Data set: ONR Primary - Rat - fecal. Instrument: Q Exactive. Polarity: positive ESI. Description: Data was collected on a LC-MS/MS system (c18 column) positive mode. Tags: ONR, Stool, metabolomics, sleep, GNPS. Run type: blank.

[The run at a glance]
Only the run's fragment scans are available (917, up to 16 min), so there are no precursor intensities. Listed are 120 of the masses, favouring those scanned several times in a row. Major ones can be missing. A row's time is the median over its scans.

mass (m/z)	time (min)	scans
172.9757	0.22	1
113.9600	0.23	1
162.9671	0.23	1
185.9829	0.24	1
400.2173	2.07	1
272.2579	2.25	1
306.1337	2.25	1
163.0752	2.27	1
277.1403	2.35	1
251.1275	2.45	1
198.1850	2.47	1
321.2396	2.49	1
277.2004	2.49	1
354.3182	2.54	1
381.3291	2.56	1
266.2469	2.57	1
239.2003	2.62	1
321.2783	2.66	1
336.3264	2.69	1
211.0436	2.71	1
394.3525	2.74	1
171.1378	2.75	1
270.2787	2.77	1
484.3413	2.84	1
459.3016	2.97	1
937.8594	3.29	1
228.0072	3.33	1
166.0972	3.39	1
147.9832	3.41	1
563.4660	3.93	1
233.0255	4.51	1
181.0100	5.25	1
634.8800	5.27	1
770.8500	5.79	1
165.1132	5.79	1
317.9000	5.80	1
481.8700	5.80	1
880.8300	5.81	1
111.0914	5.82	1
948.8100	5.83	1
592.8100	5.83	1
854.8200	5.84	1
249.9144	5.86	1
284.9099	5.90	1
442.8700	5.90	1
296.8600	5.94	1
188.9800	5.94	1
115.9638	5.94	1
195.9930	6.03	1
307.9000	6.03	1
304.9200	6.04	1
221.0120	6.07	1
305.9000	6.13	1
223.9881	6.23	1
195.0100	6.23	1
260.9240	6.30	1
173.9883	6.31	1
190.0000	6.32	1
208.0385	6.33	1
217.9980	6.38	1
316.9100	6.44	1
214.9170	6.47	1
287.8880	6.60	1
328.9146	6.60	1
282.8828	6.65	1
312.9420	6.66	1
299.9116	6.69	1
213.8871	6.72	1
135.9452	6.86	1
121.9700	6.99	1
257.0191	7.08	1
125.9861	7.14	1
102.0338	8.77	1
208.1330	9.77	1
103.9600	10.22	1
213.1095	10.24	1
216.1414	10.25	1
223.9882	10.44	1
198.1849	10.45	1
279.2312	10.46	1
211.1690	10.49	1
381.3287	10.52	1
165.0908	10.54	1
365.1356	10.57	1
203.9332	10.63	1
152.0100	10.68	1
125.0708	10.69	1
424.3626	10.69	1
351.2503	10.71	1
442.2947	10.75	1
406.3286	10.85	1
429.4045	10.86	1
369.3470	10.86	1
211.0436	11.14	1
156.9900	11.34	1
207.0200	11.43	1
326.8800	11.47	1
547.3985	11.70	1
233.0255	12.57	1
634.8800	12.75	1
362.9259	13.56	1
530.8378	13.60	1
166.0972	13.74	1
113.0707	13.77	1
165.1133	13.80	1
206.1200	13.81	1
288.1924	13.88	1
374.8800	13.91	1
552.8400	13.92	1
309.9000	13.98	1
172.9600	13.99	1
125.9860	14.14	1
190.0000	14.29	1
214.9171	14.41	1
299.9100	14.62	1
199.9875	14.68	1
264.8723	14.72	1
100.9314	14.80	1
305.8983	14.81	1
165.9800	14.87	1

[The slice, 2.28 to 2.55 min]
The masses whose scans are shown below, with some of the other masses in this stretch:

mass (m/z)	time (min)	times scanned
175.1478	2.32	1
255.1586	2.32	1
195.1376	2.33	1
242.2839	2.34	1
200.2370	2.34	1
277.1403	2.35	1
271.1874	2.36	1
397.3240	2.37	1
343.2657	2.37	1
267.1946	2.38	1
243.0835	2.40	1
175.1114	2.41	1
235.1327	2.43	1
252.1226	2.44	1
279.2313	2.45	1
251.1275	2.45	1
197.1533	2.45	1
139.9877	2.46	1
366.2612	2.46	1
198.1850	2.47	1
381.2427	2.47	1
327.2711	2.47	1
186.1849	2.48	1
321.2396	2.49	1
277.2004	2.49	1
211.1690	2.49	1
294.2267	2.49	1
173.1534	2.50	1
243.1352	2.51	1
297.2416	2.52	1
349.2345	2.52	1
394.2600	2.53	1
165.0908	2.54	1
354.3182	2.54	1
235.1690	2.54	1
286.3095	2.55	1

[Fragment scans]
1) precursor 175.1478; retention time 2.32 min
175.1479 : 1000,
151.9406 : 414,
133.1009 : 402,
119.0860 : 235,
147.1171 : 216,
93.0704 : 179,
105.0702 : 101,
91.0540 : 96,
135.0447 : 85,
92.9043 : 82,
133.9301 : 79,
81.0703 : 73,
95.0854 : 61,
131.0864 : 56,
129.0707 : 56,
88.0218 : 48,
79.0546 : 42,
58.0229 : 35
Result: Ion formula C13H19+; adduct and structure open.
Peak assignments:
m/z 79.0546 C6H7+ (loss of C7H12)
m/z 81.0703 C6H9+ (loss of C7H10)
m/z 91.0540 C7H7+ (loss of C6H12)
m/z 93.0704 C7H9+ (loss of C6H10)
m/z 95.0854 C7H11+ (loss of C6H8)
m/z 105.0702 C8H9+ (loss of C5H10)
m/z 119.0860 C9H11+ (loss of C4H8)
m/z 131.0864 C10H11+ (loss of C3H8)
m/z 133.1009 C10H13+ (loss of C3H6)
m/z 147.1171 C11H15+ (loss of C2H4)
m/z 175.1479 C13H19+ precursor

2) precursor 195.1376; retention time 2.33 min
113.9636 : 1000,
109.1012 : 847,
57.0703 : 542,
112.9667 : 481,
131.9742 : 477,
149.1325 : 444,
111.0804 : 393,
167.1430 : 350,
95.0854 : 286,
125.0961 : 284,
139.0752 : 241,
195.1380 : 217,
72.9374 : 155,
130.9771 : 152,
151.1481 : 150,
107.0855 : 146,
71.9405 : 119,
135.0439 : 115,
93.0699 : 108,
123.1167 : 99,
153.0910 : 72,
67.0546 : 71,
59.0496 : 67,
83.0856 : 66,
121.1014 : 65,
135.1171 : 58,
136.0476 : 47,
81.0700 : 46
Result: Likely formula C12H18O2 ([M+H]+, ion C12H19O2+).
Peak assignments:
m/z 57.0703 C4H9+
m/z 59.0496 C3H7O+
m/z 67.0546 C5H7+
m/z 81.0700 C6H9+
m/z 83.0856 C6H11+
m/z 93.0699 C7H9+
m/z 95.0854 C7H11+
m/z 107.0855 C8H11+ (loss of C4H8O2)
m/z 109.1012 C8H13+ (loss of C4H6O2)
m/z 111.0804 C7H11O+ (loss of C5H8O)
m/z 121.1014 C9H13+ (loss of C3H6O2)
m/z 123.1167 C9H15+ (loss of C3H4O2)
m/z 125.0961 C8H13O+ (loss of C4H6O)
m/z 135.1171 C10H15+ (loss of C2H4O2)
m/z 139.0752 C8H11O2+ (loss of C4H8)
m/z 149.1325 C11H17+ (loss of CH2O2)
m/z 151.1481 C11H19+ (loss of CO2)
m/z 153.0910 C9H13O2+ (loss of C3H6)
m/z 167.1430 C11H19O+ (loss of CO)
m/z 195.1380 C12H19O2+ precursor

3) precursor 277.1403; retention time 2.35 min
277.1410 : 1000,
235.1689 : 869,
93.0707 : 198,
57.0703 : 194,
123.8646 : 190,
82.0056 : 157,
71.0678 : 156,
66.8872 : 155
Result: Ion formula C14H22NaO4+; adduct and structure open. This ion alone may not settle the call.

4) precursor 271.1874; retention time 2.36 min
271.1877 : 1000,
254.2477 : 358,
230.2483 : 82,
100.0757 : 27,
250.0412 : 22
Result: Ion formula C13H28NaO4+; adduct and structure open. This ion alone may not settle the call.

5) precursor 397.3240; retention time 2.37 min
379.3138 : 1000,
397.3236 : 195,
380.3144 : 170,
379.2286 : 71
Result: Neutral losses: H2O to 379.3138. Ranked ion formulas (unconfirmed): C23H45N2OS+, score 0.20. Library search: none.

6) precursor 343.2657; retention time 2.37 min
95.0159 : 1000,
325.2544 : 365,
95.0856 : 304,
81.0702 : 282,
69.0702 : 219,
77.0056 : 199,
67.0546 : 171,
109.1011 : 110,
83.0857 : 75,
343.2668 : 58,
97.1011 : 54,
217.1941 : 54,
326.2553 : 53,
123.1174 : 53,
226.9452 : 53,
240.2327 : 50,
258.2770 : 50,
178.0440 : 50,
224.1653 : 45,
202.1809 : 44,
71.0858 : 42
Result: Ion formula probably C20H39O2S+.
Peak assignments:
m/z 67.0546 C5H7+
m/z 69.0702 C5H9+
m/z 71.0858 C5H11+
m/z 77.0056 C2H5OS+
m/z 81.0702 C6H9+
m/z 83.0857 C6H11+
m/z 95.0159 C2H7O2S+
m/z 95.0856 C7H11+
m/z 97.1011 C7H13+
m/z 109.1011 C8H13+
m/z 123.1174 C9H15+
m/z 343.2668 C20H39O2S+ precursor
Candidates for C20H38O2S [M+H]+, with the chance of each:
CCCCCC=CCC=CCCCCCCCCS(=O)CCO (in silico), p=16%
something else, p=84%

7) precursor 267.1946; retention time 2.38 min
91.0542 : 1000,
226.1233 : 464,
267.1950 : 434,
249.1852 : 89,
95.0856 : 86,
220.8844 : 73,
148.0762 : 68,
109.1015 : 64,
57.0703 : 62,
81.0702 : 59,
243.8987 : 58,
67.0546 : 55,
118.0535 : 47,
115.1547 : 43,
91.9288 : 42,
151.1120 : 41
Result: Ion formula probably C16H27O3+. This scan alone may not settle the call.
Peak assignments:
m/z 57.0703 C4H9+
m/z 67.0546 C5H7+
m/z 81.0702 C6H9+
m/z 91.0542 C7H7+
m/z 95.0856 C7H11+
m/z 109.1015 C8H13+
m/z 151.1120 C10H15O+
m/z 249.1852 C16H25O2+ (loss of H2O)
m/z 267.1950 C16H27O3+ precursor

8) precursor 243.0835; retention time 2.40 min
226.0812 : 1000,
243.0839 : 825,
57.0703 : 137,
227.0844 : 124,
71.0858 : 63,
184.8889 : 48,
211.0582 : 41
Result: Ion formula probably C15H15OS+. This scan alone may not settle the call.
Peak assignments:
m/z 57.0703 C4H9+
m/z 211.0582 C14H11S+ (loss of CH4O)
m/z 226.0812 C15H14S+•
m/z 243.0839 C15H15OS+ precursor
Candidates for C15H14OS [M+H]+, with the chance of each:
2-ethyl-8-methyldibenzothiophene 5-oxide, CCc1ccc2c(c1)-c1cc(C)ccc1S2=O, p=11%
9,9-dimethylthioxanthene 10-oxide, CC1(C)c2ccccc2S(=O)c2ccccc21, p=8%
3-ethyl-7-methyldibenzothiophene 5-oxide, CCc1ccc2c(c1)S(=O)c1cc(C)ccc1-2, p=3%
something else, p=78%

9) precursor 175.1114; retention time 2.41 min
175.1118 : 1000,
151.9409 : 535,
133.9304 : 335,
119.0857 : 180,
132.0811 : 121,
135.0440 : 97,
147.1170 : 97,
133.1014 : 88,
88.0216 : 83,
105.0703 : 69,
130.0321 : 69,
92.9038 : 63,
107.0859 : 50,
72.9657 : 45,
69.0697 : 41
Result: Ion formula probably C12H15O+. The call may need more than this one scan.

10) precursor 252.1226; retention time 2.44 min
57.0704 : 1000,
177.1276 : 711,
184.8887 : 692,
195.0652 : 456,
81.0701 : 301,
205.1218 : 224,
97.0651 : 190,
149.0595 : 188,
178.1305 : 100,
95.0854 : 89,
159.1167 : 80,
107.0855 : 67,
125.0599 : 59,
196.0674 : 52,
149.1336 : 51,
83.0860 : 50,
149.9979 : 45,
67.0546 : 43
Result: Ion formula probably C13H18NO4+.
Peak assignments:
m/z 57.0704 C4H9+
m/z 67.0546 C5H7+
m/z 81.0701 C6H9+
m/z 83.0860 C6H11+
m/z 95.0854 C7H11+
m/z 97.0651 C6H9O+
m/z 107.0855 C8H11+
m/z 125.0599 C7H9O2+
m/z 149.0595 C9H9O2+
m/z 149.1336 C11H17+
m/z 159.1167 C12H15+ (loss of CH3NO4)
m/z 177.1276 C12H17O+ (loss of CHNO3)
m/z 195.0652 C10H11O4+ (loss of C3H7N)

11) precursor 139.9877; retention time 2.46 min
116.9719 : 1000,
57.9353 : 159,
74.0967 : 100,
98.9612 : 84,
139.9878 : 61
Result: Reads as inorganic or metal-containing ion.

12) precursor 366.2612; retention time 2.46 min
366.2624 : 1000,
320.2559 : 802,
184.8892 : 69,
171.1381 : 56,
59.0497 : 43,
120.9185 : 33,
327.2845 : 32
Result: Ion formula probably C19H37NNaO4+.
Peak assignments:
m/z 59.0497 C3H7O+
m/z 171.1381 C10H19O2+
m/z 320.2559 C18H35NNaO2+ (loss of CH2O2)
m/z 366.2624 C19H37NNaO4+ precursor

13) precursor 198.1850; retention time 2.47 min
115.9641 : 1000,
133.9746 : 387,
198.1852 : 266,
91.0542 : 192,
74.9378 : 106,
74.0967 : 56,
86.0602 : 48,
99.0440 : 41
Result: Ion formula probably C12H24NO+. This scan alone may not settle the call. Much of the strong signal is not assigned to this ion.

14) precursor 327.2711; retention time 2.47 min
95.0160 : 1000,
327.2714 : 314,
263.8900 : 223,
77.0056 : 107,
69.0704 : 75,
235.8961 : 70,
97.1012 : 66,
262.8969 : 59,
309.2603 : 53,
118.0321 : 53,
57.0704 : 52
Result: No formula scored well. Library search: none.

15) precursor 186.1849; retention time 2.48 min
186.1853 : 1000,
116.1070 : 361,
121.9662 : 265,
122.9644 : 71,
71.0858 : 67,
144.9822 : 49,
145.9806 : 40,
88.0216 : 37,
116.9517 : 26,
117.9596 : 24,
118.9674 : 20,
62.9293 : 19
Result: Likely formula C11H23NO ([M+H]+, ion C11H24NO+).

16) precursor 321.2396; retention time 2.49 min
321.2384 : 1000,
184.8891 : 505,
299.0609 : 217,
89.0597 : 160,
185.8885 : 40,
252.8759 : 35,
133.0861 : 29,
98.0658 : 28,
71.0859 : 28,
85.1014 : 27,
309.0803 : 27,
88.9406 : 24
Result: Ion formula C18H34NaO3+; adduct and structure open. This ion alone may not settle the call.

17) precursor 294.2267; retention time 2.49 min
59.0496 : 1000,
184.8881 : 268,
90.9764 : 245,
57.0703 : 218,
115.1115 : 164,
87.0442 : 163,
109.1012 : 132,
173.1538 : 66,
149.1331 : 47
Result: Ion formula probably C14H32NO5+.
Peak assignments:
m/z 57.0703 C4H9+
m/z 59.0496 C3H7O+
m/z 87.0442 C4H7O2+
m/z 109.1012 C8H13+
m/z 115.1115 C7H15O+
m/z 149.1331 C11H17+
m/z 173.1538 C10H21O2+

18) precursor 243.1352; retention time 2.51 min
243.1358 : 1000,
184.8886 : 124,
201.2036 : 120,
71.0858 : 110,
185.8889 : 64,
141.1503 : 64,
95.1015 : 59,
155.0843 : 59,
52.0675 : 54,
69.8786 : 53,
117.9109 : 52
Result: Ion formula C14H20NaO2+; adduct and structure open. This ion alone may not settle the call.

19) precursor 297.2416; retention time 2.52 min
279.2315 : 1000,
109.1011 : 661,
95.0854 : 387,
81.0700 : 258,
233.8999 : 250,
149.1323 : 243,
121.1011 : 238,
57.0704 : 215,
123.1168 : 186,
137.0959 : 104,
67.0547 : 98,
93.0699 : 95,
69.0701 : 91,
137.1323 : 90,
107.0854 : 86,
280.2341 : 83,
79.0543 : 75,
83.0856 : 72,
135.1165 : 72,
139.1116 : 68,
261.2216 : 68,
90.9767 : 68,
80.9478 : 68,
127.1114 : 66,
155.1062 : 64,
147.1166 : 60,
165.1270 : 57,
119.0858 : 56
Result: Tentatively the lipid FA 18:2;O (C18H32O3, [M+H]+).
Peak assignments:
m/z 57.0704 C4H9+
m/z 67.0547 C5H7+
m/z 69.0701 C5H9+
m/z 79.0543 C6H7+
m/z 81.0700 C6H9+
m/z 83.0856 C6H11+
m/z 93.0699 C7H9+
m/z 95.0854 C7H11+
m/z 107.0854 C8H11+
m/z 109.1011 C8H13+
m/z 119.0858 C9H11+
m/z 121.1011 C9H13+
m/z 123.1168 C9H15+
m/z 127.1114 C8H15O+
m/z 135.1165 C10H15+
m/z 137.0959 C9H13O+
m/z 137.1323 C10H17+
m/z 139.1116 C9H15O+
m/z 147.1166 C11H15+
m/z 149.1323 C11H17+
m/z 155.1062 C9H15O2+
m/z 165.1270 C11H17O+
m/z 261.2216 C18H29O+ (loss of 2 H2O)
m/z 279.2315 C18H31O2+ (loss of H2O)

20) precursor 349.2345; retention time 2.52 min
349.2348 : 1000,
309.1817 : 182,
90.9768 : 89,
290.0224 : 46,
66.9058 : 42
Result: Ion formula probably C19H34NaO4+. This ion alone may not settle the call.

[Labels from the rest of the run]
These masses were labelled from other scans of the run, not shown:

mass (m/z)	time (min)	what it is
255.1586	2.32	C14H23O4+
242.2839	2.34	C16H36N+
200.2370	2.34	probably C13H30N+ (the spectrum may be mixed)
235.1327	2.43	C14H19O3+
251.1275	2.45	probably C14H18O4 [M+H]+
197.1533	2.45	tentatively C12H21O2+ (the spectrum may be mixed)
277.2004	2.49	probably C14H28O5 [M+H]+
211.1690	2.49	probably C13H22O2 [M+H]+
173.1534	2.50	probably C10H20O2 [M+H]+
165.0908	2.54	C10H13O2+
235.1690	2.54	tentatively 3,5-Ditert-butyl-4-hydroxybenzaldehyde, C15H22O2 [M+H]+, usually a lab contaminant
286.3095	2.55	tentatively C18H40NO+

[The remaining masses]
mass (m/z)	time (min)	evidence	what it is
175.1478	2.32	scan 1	C13H19+
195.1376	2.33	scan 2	probably C12H18O2 [M+H]+
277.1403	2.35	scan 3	probably C14H22NaO4+
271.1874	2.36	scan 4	probably C13H28NaO4+
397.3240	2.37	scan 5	unlabelled
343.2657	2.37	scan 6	tentatively C20H39O2S+
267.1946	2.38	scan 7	tentatively C16H27O3+
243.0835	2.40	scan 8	tentatively C15H15OS+
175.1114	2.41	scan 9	tentatively C12H15O+
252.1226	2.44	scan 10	tentatively C13H18NO4+
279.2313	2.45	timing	probably [M+H-H2O]+ of the molecule that gives 297.2416 (tentatively FA 18:2;O)
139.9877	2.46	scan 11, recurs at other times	probably an inorganic or metal-containing ion (perhaps background, or a peak's tail)
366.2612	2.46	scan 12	tentatively C19H37NNaO4+
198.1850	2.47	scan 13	tentatively C12H24NO+ (the spectrum may be mixed)
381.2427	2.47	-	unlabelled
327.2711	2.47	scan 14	unlabelled
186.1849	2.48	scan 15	probably C11H23NO [M+H]+
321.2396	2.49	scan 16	probably C18H34NaO3+
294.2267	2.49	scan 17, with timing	probably [M+NH4]+ of the molecule that gives 277.2004 (C14H28O5)
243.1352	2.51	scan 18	probably C14H20NaO2+
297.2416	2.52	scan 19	tentatively FA 18:2;O, C18H32O3 [M+H]+
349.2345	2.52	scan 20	tentatively C19H34NaO4+
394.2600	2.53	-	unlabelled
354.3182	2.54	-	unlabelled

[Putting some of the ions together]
- At 2.49 min, 2 masses probably come from one molecule, C14H28O5: 277.2004 [M+H]+ and 294.2267 [M+NH4]+.
- At 2.52 min, 2 masses probably come from one molecule, tentatively FA 18:2;O (C18H32O3): 297.2416 [M+H]+ and 279.2313 [M+H-H2O]+.